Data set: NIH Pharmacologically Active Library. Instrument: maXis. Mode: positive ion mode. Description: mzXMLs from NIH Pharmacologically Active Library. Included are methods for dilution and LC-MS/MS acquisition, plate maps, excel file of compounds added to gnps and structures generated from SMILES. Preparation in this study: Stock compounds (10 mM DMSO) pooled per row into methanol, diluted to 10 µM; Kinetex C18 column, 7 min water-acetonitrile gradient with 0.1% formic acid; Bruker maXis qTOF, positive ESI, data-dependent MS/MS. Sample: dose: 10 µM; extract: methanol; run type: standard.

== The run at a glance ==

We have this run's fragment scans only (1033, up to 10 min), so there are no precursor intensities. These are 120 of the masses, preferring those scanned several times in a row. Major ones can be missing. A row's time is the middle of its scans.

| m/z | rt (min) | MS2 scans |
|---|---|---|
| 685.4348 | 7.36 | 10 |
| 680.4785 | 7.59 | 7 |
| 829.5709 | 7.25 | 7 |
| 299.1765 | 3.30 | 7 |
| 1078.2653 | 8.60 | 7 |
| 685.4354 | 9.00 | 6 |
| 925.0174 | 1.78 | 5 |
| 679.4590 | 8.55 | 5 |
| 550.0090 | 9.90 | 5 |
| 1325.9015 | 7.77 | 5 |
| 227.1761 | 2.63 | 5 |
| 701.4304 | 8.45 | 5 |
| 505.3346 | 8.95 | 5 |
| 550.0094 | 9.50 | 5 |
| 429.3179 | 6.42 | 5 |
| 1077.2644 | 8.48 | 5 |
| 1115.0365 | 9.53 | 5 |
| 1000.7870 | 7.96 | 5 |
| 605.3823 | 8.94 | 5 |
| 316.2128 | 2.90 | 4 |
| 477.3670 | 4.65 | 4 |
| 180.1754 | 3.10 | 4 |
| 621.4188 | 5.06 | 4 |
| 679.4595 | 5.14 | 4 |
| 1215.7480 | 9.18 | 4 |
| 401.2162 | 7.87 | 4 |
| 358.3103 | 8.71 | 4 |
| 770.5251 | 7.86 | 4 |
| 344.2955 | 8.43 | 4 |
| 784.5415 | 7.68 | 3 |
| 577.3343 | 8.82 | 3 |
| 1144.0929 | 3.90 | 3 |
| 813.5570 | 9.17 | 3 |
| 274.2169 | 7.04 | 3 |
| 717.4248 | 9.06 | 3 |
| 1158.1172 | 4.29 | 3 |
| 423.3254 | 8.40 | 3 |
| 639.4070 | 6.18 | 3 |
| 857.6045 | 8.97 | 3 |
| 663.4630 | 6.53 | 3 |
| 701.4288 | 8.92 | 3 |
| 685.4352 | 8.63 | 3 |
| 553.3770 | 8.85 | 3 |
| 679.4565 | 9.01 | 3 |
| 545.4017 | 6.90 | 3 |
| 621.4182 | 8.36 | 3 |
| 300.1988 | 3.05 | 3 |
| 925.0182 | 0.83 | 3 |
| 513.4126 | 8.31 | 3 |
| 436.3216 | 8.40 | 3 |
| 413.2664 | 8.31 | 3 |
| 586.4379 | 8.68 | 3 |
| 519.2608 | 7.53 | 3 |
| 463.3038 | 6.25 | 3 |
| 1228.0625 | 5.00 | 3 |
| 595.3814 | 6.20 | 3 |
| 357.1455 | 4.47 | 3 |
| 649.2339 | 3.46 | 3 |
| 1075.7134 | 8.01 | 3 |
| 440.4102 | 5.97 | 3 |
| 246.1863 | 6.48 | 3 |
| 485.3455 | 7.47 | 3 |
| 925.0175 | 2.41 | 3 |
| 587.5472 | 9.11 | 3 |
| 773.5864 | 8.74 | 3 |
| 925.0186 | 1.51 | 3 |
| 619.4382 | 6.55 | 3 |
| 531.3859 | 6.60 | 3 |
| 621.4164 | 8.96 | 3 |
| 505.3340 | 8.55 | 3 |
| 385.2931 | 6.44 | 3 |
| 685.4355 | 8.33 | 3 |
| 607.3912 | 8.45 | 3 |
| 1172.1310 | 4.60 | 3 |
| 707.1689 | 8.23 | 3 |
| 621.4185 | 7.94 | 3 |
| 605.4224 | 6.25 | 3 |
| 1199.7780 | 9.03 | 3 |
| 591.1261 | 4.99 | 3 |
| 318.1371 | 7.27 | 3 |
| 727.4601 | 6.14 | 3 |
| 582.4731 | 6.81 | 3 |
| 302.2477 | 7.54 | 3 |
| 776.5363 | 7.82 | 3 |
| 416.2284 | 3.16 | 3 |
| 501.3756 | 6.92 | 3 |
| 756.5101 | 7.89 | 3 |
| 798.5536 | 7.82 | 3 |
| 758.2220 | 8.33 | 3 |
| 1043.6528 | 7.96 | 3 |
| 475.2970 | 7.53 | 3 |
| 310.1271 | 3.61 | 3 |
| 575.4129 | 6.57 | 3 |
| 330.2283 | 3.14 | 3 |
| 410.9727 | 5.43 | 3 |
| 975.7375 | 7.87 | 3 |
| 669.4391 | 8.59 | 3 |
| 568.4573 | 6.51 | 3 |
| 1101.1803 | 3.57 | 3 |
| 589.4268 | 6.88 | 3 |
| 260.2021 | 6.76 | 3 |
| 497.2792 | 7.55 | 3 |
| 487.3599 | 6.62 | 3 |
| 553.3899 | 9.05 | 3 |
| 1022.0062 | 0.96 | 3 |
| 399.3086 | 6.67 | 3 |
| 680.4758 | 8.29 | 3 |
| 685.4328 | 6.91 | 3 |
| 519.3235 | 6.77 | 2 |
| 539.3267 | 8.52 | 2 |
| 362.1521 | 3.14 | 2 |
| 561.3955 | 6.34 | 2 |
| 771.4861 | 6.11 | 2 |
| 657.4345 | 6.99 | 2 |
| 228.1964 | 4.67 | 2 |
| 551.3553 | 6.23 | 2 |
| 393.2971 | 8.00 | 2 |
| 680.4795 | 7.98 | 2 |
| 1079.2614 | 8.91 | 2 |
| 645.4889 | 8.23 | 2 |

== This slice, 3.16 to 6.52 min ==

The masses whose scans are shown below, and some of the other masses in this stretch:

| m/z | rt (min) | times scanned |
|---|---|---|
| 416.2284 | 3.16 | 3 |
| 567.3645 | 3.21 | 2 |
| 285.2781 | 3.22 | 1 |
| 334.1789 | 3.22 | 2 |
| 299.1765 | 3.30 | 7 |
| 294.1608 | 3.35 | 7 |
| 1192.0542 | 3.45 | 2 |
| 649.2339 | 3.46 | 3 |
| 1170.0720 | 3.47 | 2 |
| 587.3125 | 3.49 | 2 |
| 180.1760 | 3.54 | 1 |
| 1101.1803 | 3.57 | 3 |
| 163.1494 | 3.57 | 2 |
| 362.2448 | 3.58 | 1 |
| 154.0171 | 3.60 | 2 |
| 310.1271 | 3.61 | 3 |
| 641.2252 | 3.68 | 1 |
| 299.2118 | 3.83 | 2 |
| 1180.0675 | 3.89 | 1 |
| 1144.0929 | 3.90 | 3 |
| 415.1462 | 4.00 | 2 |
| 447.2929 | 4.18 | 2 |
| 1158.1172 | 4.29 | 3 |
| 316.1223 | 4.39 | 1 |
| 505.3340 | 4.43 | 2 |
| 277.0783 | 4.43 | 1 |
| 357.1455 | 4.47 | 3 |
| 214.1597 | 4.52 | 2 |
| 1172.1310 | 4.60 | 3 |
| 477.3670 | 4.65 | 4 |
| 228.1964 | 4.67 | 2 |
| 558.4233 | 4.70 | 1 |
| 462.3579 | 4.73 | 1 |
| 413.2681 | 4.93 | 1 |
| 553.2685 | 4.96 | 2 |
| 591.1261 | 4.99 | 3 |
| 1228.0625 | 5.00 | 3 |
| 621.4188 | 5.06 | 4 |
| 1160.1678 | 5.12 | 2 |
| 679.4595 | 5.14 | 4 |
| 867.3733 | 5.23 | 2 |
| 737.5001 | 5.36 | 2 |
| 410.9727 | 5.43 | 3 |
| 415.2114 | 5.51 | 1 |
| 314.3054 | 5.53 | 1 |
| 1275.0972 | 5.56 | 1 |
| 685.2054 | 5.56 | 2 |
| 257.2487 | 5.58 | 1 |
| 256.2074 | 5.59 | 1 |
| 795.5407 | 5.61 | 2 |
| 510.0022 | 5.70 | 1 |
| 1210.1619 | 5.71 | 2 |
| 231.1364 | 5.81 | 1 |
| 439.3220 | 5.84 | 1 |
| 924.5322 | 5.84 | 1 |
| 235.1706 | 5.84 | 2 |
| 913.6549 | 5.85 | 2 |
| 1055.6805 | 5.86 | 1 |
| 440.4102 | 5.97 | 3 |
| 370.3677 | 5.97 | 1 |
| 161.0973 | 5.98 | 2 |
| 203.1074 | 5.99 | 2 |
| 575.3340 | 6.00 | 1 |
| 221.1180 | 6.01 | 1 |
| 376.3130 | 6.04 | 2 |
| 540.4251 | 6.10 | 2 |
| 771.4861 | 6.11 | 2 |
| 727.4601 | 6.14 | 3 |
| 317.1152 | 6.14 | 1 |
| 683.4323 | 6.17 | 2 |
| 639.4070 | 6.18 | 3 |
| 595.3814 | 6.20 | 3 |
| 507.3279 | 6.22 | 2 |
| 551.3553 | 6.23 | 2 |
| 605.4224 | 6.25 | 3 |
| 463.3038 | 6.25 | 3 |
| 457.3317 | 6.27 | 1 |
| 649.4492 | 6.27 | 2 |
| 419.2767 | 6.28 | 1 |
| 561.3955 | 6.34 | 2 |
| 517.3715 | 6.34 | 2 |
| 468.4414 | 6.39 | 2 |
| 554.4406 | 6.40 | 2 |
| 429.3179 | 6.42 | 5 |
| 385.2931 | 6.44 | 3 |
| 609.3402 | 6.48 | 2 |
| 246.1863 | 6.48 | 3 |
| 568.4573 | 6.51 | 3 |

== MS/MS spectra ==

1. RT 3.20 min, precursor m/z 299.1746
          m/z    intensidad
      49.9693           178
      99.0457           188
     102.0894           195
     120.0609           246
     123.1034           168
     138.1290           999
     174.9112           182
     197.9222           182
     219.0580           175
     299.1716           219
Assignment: The ion is C18H23N2O2+. A better scan would help confirm this. Much of the strong signal is not assigned to this ion.

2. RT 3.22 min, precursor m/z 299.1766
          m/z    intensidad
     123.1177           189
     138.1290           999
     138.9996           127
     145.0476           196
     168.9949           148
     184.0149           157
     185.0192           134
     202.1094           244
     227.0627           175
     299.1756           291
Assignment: The ion is C18H23N2O2+. A better scan would help confirm this.

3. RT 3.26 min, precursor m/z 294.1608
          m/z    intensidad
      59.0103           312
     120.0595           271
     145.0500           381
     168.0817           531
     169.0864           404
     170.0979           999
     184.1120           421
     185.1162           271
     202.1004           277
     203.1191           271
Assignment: [M+H]+ of C18H19N3O; best candidate, uncertain: ondansetron, Cc1nccn1CC1CCc2c(c3ccccc3n2C)C1=O. Estimated probability 0.58.
Candidates for C18H19N3O [M+H]+, with the chance of each:
  ondansetron, Cc1nccn1CC1CCc2c(c3ccccc3n2C)C1=O (58%)
  none of these (42%)
Fragment ions:
  203.1191: C12H15N2O+ loss of C6H5N
  184.1120: C13H14N+
  170.0979: C12H12N+
  168.0817: C12H10N+

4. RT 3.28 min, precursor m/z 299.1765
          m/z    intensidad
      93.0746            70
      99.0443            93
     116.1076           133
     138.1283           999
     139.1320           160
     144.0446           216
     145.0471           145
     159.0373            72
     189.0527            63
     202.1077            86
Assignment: Best ion formula, uncertain: C18H23N2O2+. Estimated probability 0.83.
Fragment ions:
  144.0446: C9H6NO+
  138.1283: C9H16N+
  116.1076: C6H14NO+
  99.0443: C5H7O2+

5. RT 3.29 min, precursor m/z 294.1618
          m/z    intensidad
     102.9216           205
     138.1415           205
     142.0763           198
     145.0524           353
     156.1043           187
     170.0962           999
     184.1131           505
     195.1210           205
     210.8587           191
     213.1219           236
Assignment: [M+H]+ of C18H19N3O; best candidate, uncertain: ondansetron, Cc1nccn1CC1CCc2c(c3ccccc3n2C)C1=O. Much of the strong signal is not assigned to this ion.

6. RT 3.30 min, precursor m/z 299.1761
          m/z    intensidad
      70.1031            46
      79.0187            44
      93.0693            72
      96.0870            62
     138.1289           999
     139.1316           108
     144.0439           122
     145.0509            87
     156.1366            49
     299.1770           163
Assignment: The ion is C18H23N2O2+. Estimated probability 1.00. Class: Indoles and derivatives.
Fragment ions:
  299.1770: C18H23N2O2+ precursor
  156.1366: C9H18NO+
  144.0439: C9H6NO+
  138.1289: C9H16N+
  93.0693: C7H9+
  79.0187: C5H3O+

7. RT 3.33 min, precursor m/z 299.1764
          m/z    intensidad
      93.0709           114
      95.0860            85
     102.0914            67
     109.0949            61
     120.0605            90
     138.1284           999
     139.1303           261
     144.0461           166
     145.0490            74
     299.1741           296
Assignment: The ion is C18H23N2O2+. Estimated probability 1.00.
Fragment ions:
  299.1741: C18H23N2O2+ precursor
  138.1284: C9H16N+
  102.0914: C5H12NO+
  95.0860: C7H11+
  93.0709: C7H9+

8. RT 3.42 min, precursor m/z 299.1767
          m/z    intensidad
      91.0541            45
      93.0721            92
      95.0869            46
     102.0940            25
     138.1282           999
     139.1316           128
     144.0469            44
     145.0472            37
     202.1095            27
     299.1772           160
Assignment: The ion is C18H23N2O2+. Estimated probability 1.00. Class: Indoles and derivatives.
Fragment ions:
  299.1772: C18H23N2O2+ precursor
  138.1282: C9H16N+
  95.0869: C7H11+
  91.0541: C7H7+

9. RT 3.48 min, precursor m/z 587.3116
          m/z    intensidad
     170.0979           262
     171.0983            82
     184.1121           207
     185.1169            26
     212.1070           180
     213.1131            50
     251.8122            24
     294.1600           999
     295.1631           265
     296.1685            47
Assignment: The ion is C36H39N6O2+. Estimated probability 0.96.
Fragment ions:
  294.1600: C18H20N3O+
  212.1070: C14H14NO+
  184.1121: C13H14N+
  170.0979: C12H12N+

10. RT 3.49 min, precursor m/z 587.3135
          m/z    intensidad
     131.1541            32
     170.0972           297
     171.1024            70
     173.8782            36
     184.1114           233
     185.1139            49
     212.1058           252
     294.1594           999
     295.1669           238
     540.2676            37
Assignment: The ion is C36H39N6O2+. Estimated probability 0.96.
Fragment ions:
  294.1594: C18H20N3O+
  212.1058: C14H14NO+
  184.1114: C13H14N+
  170.0972: C12H12N+

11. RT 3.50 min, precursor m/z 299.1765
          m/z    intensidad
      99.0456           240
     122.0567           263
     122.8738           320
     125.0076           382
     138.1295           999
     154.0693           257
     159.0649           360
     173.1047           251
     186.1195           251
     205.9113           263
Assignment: The ion is C18H23N2O2+. A better scan would help confirm this. Much of the strong signal is not assigned to this ion.

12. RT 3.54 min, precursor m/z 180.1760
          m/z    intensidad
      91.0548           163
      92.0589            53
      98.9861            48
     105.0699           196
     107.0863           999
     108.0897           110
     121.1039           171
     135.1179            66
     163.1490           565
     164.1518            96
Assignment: Best ion formula, uncertain: C12H22N+. A better scan would help confirm this. Estimated probability 0.70.
Fragment ions:
  163.1490: C12H19+ loss of NH3
  135.1179: C10H15+ loss of C2H7N
  107.0863: C8H11+ loss of C4H11N
  91.0548: C7H7+

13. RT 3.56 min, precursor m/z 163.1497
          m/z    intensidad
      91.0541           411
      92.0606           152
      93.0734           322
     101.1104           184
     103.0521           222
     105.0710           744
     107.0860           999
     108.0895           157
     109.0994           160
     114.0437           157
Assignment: Best ion formula, uncertain: C12H19+. Estimated probability 0.79.
Fragment ions:
  109.0994: C8H13+ loss of C4H6
  107.0860: C8H11+ loss of C4H8
  105.0710: C8H9+ loss of C4H10
  91.0541: C7H7+ loss of C5H12

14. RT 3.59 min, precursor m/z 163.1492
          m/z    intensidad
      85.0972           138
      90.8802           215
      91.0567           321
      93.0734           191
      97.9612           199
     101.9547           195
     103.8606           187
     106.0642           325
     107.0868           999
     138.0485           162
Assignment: Best ion formula, uncertain: C12H19+. A better scan would help confirm this. Much of the strong signal is not assigned to this ion.

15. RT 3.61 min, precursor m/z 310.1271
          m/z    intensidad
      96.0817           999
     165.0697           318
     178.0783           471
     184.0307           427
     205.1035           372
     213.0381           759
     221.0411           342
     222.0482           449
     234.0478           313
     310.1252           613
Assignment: [M+H]+ of C19H19NOS; best candidate, uncertain: Ketotifen, CN1CCC(=C2c3ccccc3CC(=O)c3sccc32)CC1. A better scan would help confirm this. Estimated probability 0.56.
Candidates for C19H19NOS [M+H]+, with the chance of each:
  Ketotifen, CN1CCC(=C2c3ccccc3CC(=O)c3sccc32)CC1 (56%)
  CN1CCC(c2c3ccccc3cc(=O)c3sccc23)CC1 (7%)
  none of these (37%)
Fragment ions:
  310.1252: C19H20NOS+ precursor
  221.0411: C15H9S+ loss of C4H11NO
  213.0381: C13H9OS+ loss of C6H11N
  205.1035: C13H17S+
  165.0697: C13H9+
  96.0817: C6H10N+

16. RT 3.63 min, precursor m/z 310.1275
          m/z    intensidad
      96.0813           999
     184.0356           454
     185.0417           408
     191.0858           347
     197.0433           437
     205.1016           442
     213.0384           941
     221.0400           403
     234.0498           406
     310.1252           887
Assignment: Likely formula C19H19NOS ([M+H]+, ion C19H20NOS+). Estimated probability 0.92.
Candidates for C19H19NOS [M+H]+, with the chance of each:
  Ketotifen, CN1CCC(=C2c3ccccc3CC(=O)c3sccc32)CC1 (30%)
  CN1CCC(=C2c3ccccc3C(O)=Cc3ccsc32)CC1 (6%)
  9-(1-methylpiperidin-4-ylidene)thioxanthene 10-oxide, CN1CCC(=C2c3ccccc3S(=O)c3ccccc32)CC1 (5%)
  none of these (59%)
Fragment ions:
  310.1252: C19H20NOS+ precursor
  221.0400: C15H9S+ loss of C4H11NO
  213.0384: C13H9OS+ loss of C6H11N
  197.0433: C13H9S+
  191.0858: C15H11+
  185.0417: C12H9S+
  96.0813: C6H10N+

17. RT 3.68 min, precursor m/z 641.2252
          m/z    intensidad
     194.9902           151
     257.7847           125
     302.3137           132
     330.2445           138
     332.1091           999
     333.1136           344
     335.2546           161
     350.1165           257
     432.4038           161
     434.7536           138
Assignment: Comes out with scan 15, and the two masses fit one molecule, C19H19NOS, as [M+H]+ there and [2M+Na]+ here. So this ion is probably C38H38N2NaO2S2+.

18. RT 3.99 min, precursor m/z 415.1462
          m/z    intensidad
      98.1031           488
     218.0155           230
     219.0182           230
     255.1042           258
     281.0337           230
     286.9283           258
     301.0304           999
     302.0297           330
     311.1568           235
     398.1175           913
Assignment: flecainide, O=C(NCC1CCCCN1)c1cc(OCC(F)(F)F)ccc1OCC(F)(F)F; C17H20F6N2O3, [M+H]+. No standard was run. Estimated probability 1.00.
Candidates for C17H20F6N2O3 [M+H]+, with the chance of each:
  flecainide, O=C(NCC1CCCCN1)c1cc(OCC(F)(F)F)ccc1OCC(F)(F)F (100%)
  none of these (0%)
Fragment ions:
  398.1175: C17H18F6NO3+ loss of NH3
  301.0304: C11H7F6O3+ (piece *C(=O)c1cc(OCC(F)(F)F)ccc1OCC(F)(F)F)

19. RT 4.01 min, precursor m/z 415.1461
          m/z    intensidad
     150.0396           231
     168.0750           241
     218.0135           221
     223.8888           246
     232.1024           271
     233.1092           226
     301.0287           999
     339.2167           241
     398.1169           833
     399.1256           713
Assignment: flecainide, O=C(NCC1CCCCN1)c1cc(OCC(F)(F)F)ccc1OCC(F)(F)F; C17H20F6N2O3, [M+H]+. No standard was run. Estimated probability 1.00.
Candidates for C17H20F6N2O3 [M+H]+, with the chance of each:
  flecainide, O=C(NCC1CCCCN1)c1cc(OCC(F)(F)F)ccc1OCC(F)(F)F (100%)
  none of these (0%)
Fragment ions:
  398.1169: C17H18F6NO3+ loss of NH3
  301.0287: C11H7F6O3+ (piece *C(=O)c1cc(OCC(F)(F)F)ccc1OCC(F)(F)F)

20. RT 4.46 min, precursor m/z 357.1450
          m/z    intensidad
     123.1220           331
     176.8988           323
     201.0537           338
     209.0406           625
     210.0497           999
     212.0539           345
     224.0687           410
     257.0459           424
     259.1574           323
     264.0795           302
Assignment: [M+H]+ of C20H24N2S2; best candidate, uncertain: Methiothepin, CSc1ccc2c(c1)C(N1CCN(C)CC1)Cc1ccccc1S2. Estimated probability 0.58.
Candidates for C20H24N2S2 [M+H]+, with the chance of each:
  Methiothepin, CSc1ccc2c(c1)C(N1CCN(C)CC1)Cc1ccccc1S2 (58%)
  CSc1cccc2c1Sc1ccccc1CC2N1CCN(C)CC1 (5%)
  CSc1ccc2c(c1)C(N1CCN(C)CC1)C=C1CC=CC=C1S2 (3%)
  none of these (34%)
Fragment ions:
  257.0459: C15H13S2+
  209.0406: C14H9S+

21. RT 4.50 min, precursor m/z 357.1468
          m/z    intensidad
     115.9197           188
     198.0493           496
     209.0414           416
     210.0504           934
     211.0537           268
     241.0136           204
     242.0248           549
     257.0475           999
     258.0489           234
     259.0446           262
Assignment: [M+H]+ of C20H24N2S2; best candidate, uncertain: Methiothepin, CSc1ccc2c(c1)C(N1CCN(C)CC1)Cc1ccccc1S2. Estimated probability 0.58.
Candidates for C20H24N2S2 [M+H]+, with the chance of each:
  Methiothepin, CSc1ccc2c(c1)C(N1CCN(C)CC1)Cc1ccccc1S2 (58%)
  CSc1cccc2c1Sc1ccccc1CC2N1CCN(C)CC1 (4%)
  CSc1ccc2c(c1)Sc1ccccc1CC2N1CCN(C)CC1 (4%)
  none of these (34%)
Fragment ions:
  257.0475: C15H13S2+
  241.0136: C14H9S2+
  209.0414: C14H9S+

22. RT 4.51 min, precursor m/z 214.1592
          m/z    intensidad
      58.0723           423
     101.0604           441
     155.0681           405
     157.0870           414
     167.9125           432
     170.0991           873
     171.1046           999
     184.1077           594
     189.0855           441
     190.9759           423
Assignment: Best ion formula, uncertain: C15H20N+. A better scan would help confirm this. Much of the strong signal is not assigned to this ion.

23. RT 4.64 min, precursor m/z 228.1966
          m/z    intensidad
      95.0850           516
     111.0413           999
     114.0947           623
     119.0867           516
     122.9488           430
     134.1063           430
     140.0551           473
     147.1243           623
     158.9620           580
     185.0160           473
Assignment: Best ion formula, uncertain: C13H26NO2+. Much of the strong signal is not assigned to this ion.

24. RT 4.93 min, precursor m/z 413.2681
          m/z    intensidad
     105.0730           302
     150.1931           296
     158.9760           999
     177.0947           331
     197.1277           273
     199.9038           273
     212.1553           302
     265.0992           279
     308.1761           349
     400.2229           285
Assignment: Best ion formula, uncertain: C24H38NaO4+. This ion alone may not settle the call. Much of the strong signal is not assigned to this ion.

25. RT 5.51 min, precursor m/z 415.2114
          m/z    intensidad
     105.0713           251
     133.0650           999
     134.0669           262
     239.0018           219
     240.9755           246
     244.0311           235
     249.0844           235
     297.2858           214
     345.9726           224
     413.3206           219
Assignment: Best ion formula, uncertain: C22H32NaO6+. A better scan would help confirm this. Much of the strong signal is not assigned to this ion.

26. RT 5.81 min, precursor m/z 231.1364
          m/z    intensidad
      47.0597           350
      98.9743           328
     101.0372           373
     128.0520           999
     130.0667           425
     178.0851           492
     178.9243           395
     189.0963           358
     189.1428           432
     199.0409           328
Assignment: Best ion formula, uncertain: C13H20NaO2+. This ion alone may not settle the call. Much of the strong signal is not assigned to this ion.

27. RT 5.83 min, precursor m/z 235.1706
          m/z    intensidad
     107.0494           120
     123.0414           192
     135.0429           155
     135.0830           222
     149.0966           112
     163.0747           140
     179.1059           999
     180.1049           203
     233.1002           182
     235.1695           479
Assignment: Likely formula C15H22O2 ([M+H]+, ion C15H23O2+). Estimated probability 0.82.
Fragment ions:
  235.1695: C15H23O2+ precursor
  179.1059: C11H15O2+ loss of C4H8
  163.0747: C10H11O2+ loss of C5H12
  149.0966: C10H13O+ loss of C5H10O
  135.0429: C8H7O2+
  107.0494: C7H7O+

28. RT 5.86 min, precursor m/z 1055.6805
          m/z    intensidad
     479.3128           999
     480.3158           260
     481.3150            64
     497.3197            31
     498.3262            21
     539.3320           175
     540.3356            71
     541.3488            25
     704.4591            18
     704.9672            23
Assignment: The ion is C62H96NaO12+. Estimated probability 0.99.

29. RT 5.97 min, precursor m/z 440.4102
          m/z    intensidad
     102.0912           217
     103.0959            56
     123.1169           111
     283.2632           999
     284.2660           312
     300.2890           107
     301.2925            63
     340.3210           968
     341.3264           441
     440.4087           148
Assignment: Likely formula C27H53NO3 ([M+H]+, ion C27H54NO3+). Estimated probability 0.94.
Candidates for C27H53NO3 [M+H]+, with the chance of each:
  CCCCCCCCCCCCCCCC(=O)OCCN1C(C)(C)CC(O)CC1(C)C (in silico) (21%)
  none of these (79%)
Fragment ions:
  440.4087: C27H54NO3+ precursor
  340.3210: C21H42NO2+
  300.2890: C18H38NO2+
  283.2632: C18H35O2+
  123.1169: C9H15+
  102.0912: C5H12NO+

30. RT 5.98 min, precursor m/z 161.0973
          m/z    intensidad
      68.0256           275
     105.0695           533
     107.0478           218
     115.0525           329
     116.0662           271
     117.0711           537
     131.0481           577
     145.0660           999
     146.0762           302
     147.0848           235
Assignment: Best ion formula, uncertain: C11H13O+. Much of the strong signal is not assigned to this ion.

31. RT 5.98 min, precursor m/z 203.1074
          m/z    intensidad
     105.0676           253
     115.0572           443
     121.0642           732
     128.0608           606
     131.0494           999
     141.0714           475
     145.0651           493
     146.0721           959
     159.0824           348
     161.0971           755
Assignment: Best ion formula, uncertain: C13H15O2+. Estimated probability 0.83.
Fragment ions:
  161.0971: C11H13O+ loss of C2H2O
  145.0651: C10H9O+ loss of C3H6O
  141.0714: C11H9+ loss of C2H6O2
  131.0494: C9H7O+ loss of C4H8O
  121.0642: C8H9O+ loss of C5H6O

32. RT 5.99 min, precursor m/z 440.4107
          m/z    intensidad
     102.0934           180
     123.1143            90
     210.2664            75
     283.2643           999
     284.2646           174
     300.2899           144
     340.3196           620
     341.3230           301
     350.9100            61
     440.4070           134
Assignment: Likely formula C27H53NO3 ([M+H]+, ion C27H54NO3+). Estimated probability 0.92.
Candidates for C27H53NO3 [M+H]+, with the chance of each:
  CCCCCCCCCCCCCCCC(=O)OCCN1C(C)(C)CC(O)CC1(C)C (in silico) (21%)
  none of these (79%)
Fragment ions:
  440.4070: C27H54NO3+ precursor
  340.3196: C21H42NO2+
  300.2899: C18H38NO2+
  283.2643: C18H35O2+

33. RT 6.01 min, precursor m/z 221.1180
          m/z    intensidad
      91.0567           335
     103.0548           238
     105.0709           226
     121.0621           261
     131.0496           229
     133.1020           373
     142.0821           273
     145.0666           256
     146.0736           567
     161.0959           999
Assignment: The ion is C13H17O3+. Much of the strong signal is not assigned to this ion.

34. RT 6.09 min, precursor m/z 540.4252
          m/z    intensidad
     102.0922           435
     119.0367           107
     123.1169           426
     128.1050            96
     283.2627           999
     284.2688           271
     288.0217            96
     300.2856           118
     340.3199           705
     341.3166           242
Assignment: Best ion formula, uncertain: C31H58NO6+. A better scan would help confirm this. Estimated probability 0.74.
Fragment ions:
  340.3199: C21H42NO2+
  300.2856: C18H38NO2+
  283.2627: C18H35O2+
  128.1050: C7H14NO+
  123.1169: C9H15+
  102.0922: C5H12NO+

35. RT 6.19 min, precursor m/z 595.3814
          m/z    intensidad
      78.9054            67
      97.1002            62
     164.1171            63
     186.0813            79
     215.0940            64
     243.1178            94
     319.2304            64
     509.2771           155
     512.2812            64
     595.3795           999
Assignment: Best ion formula, uncertain: C33H55O9+. A better scan would help confirm this.

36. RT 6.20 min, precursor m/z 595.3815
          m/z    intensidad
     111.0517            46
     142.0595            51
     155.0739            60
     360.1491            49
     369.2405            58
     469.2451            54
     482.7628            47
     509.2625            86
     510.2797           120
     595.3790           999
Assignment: Best ion formula, uncertain: C33H55O9+. A better scan would help confirm this.

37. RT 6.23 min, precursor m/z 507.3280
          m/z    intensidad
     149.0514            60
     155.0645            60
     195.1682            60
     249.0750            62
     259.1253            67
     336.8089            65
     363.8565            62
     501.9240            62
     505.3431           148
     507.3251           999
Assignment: Best ion formula, uncertain: C29H47O7+. A better scan would help confirm this.

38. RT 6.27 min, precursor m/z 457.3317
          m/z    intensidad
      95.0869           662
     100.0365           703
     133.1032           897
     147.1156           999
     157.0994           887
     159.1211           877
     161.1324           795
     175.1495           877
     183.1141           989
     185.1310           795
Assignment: Best ion formula, uncertain: C29H45O4+. Much of the strong signal is not assigned to this ion.

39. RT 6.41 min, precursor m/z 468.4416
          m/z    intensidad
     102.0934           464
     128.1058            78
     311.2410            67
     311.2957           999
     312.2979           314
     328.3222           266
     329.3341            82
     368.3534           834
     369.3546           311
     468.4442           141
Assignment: Tentatively CCCCCCCCCCCCCCCCCC(=O)OCCN1C(C)(C)CC(O)CC1(C)C or a related isomer (C29H57NO3, [M+H]+). Estimated probability 0.59.
Fragment ions:
  468.4442: C29H58NO3+ precursor
  368.3534: C23H46NO2+
  328.3222: C20H42NO2+
  311.2957: C20H39O2+
  128.1058: C7H14NO+

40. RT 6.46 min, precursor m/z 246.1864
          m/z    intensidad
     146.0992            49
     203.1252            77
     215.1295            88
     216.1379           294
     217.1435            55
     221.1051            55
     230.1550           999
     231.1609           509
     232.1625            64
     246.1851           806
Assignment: Likely formula C16H23NO ([M+H]+, ion C16H24NO+). Estimated probability 0.91.
Candidates for C16H23NO [M+H]+, with the chance of each:
  5,7-ditert-butyl-2-methyl-1,3-benzoxazole, Cc1nc2cc(C(C)(C)C)cc(C(C)(C)C)c2o1 (33%)
  6,8-ditert-butyl-2H-pyrano[2,3-c]pyridine, CC(C)(C)c1cc2c(c(C(C)(C)C)n1)OCC=C2 (4%)
  none of these (63%)
Fragment ions:
  246.1851: C16H24NO+ precursor
  230.1550: C15H20NO+ loss of CH4
  216.1379: C14H18NO+ loss of C2H6

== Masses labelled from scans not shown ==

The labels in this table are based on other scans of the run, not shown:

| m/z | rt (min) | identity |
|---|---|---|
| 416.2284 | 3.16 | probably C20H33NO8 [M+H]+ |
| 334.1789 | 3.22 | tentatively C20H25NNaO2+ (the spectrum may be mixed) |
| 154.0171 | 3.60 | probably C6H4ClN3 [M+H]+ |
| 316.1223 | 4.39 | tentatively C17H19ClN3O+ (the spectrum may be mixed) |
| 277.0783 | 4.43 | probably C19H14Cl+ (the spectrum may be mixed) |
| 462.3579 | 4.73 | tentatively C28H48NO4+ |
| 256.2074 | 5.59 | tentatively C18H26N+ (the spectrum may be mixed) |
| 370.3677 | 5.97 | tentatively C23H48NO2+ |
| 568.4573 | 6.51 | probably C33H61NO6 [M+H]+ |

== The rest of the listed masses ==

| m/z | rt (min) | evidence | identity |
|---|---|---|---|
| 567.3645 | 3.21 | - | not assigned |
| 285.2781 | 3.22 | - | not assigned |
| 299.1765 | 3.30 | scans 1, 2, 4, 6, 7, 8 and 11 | probably C18H23N2O2+ (the spectrum may be mixed) |
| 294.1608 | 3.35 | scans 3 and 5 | tentatively ondansetron, C18H19N3O [M+H]+ |
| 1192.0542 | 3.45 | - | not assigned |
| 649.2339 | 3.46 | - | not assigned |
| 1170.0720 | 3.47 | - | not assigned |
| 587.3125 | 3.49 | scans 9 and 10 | C36H39N6O2+ |
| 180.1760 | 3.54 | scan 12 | tentatively C12H22N+ |
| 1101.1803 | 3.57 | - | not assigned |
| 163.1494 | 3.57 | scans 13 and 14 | tentatively C12H19+ |
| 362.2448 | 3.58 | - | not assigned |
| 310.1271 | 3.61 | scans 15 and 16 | tentatively Ketotifen, C19H19NOS [M+H]+ |
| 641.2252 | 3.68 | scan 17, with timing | probably [2M+Na]+ of the molecule that gives 310.1271 (tentatively Ketotifen) |
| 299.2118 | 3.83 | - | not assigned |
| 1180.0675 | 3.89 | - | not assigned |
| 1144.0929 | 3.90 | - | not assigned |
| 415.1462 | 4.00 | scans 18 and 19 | flecainide, C17H20F6N2O3 [M+H]+ |
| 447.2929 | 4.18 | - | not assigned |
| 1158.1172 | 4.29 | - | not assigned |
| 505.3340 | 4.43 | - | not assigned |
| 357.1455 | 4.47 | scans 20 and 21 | tentatively Methiothepin, C20H24N2S2 [M+H]+ |
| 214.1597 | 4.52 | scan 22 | tentatively C15H20N+ (the spectrum may be mixed) |
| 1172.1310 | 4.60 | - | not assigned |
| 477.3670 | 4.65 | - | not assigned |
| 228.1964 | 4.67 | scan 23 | tentatively C13H26NO2+ (the spectrum may be mixed) |
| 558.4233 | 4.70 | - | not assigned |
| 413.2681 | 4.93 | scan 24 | tentatively C24H38NaO4+ (the spectrum may be mixed) |
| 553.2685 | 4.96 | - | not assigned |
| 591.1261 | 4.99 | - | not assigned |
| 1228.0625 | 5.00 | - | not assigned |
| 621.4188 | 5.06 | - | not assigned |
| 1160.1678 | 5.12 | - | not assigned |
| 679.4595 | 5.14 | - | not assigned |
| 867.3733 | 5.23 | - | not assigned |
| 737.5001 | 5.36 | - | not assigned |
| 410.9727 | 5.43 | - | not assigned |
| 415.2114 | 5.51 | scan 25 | tentatively C22H32NaO6+ (the spectrum may be mixed) |
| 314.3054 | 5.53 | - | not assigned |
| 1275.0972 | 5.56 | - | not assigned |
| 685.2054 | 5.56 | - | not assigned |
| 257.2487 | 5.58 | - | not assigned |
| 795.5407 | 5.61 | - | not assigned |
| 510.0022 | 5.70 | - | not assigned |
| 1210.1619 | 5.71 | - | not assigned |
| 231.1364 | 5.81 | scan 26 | tentatively C13H20NaO2+ (the spectrum may be mixed) |
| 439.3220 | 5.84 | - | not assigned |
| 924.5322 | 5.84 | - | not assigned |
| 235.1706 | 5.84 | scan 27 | probably C15H22O2 [M+H]+ |
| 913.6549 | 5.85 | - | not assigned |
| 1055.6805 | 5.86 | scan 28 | C62H96NaO12+ |
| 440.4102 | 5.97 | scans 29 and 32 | probably C27H53NO3 [M+H]+ |
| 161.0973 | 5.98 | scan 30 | tentatively C11H13O+ (the spectrum may be mixed) |
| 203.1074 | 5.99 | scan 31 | tentatively C13H15O2+ |
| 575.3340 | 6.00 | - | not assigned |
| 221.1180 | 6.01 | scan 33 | probably C13H17O3+ (the spectrum may be mixed) |
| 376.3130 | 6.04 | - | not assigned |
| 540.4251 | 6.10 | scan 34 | tentatively C31H58NO6+ |
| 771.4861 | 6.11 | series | probably a PEG-type polymer or detergent, in a series 44.026 Da apart in neutral mass |
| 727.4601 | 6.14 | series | probably a PEG-type polymer or detergent, in a series 44.026 Da apart in neutral mass |
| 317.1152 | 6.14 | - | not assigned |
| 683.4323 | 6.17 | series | probably a PEG-type polymer or detergent, in a series 44.026 Da apart in neutral mass |
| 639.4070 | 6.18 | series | probably a PEG-type polymer or detergent, in a series 44.026 Da apart in neutral mass |
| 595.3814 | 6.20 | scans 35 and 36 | tentatively C33H55O9+, in a PEG-type series, so probably a contaminant |
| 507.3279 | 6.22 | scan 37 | tentatively C29H47O7+, in a PEG-type series, so probably a contaminant |
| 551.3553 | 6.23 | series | probably a PEG-type polymer or detergent, in a series 44.026 Da apart in neutral mass |
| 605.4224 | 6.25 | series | probably a PEG-type polymer or detergent, in a series 44.026 Da apart in neutral mass |
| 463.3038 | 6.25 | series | probably a PEG-type polymer or detergent, in a series 44.026 Da apart in neutral mass |
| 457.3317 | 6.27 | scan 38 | tentatively C29H45O4+ (the spectrum may be mixed) |
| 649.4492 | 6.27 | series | probably a PEG-type polymer or detergent, in a series 44.026 Da apart in neutral mass |
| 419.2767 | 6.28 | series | probably a PEG-type polymer or detergent, in a series 44.026 Da apart in neutral mass |
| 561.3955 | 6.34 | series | probably a PEG-type polymer or detergent, in a series 44.026 Da apart in neutral mass |
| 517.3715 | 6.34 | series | probably a PEG-type polymer or detergent, in a series 44.026 Da apart in neutral mass |
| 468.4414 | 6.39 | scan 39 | tentatively CCCCCCCCCCCCCCCCCC(=O)OCCN1C(C)(C)CC(O)CC1(C)C or an isomer, C29H57NO3 [M+H]+, usually a lab contaminant |
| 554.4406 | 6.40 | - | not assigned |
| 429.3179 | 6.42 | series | probably a PEG-type polymer or detergent, in a series 44.026 Da apart in neutral mass |
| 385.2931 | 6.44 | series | probably a PEG-type polymer or detergent, in a series 44.026 Da apart in neutral mass |
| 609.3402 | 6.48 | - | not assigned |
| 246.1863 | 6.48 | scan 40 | probably C16H23NO [M+H]+ |

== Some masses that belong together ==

- At 3.61 min, 2 masses probably come from one molecule, tentatively Ketotifen (C19H19NOS): 310.1271 [M+H]+ and 641.2252 [2M+Na]+.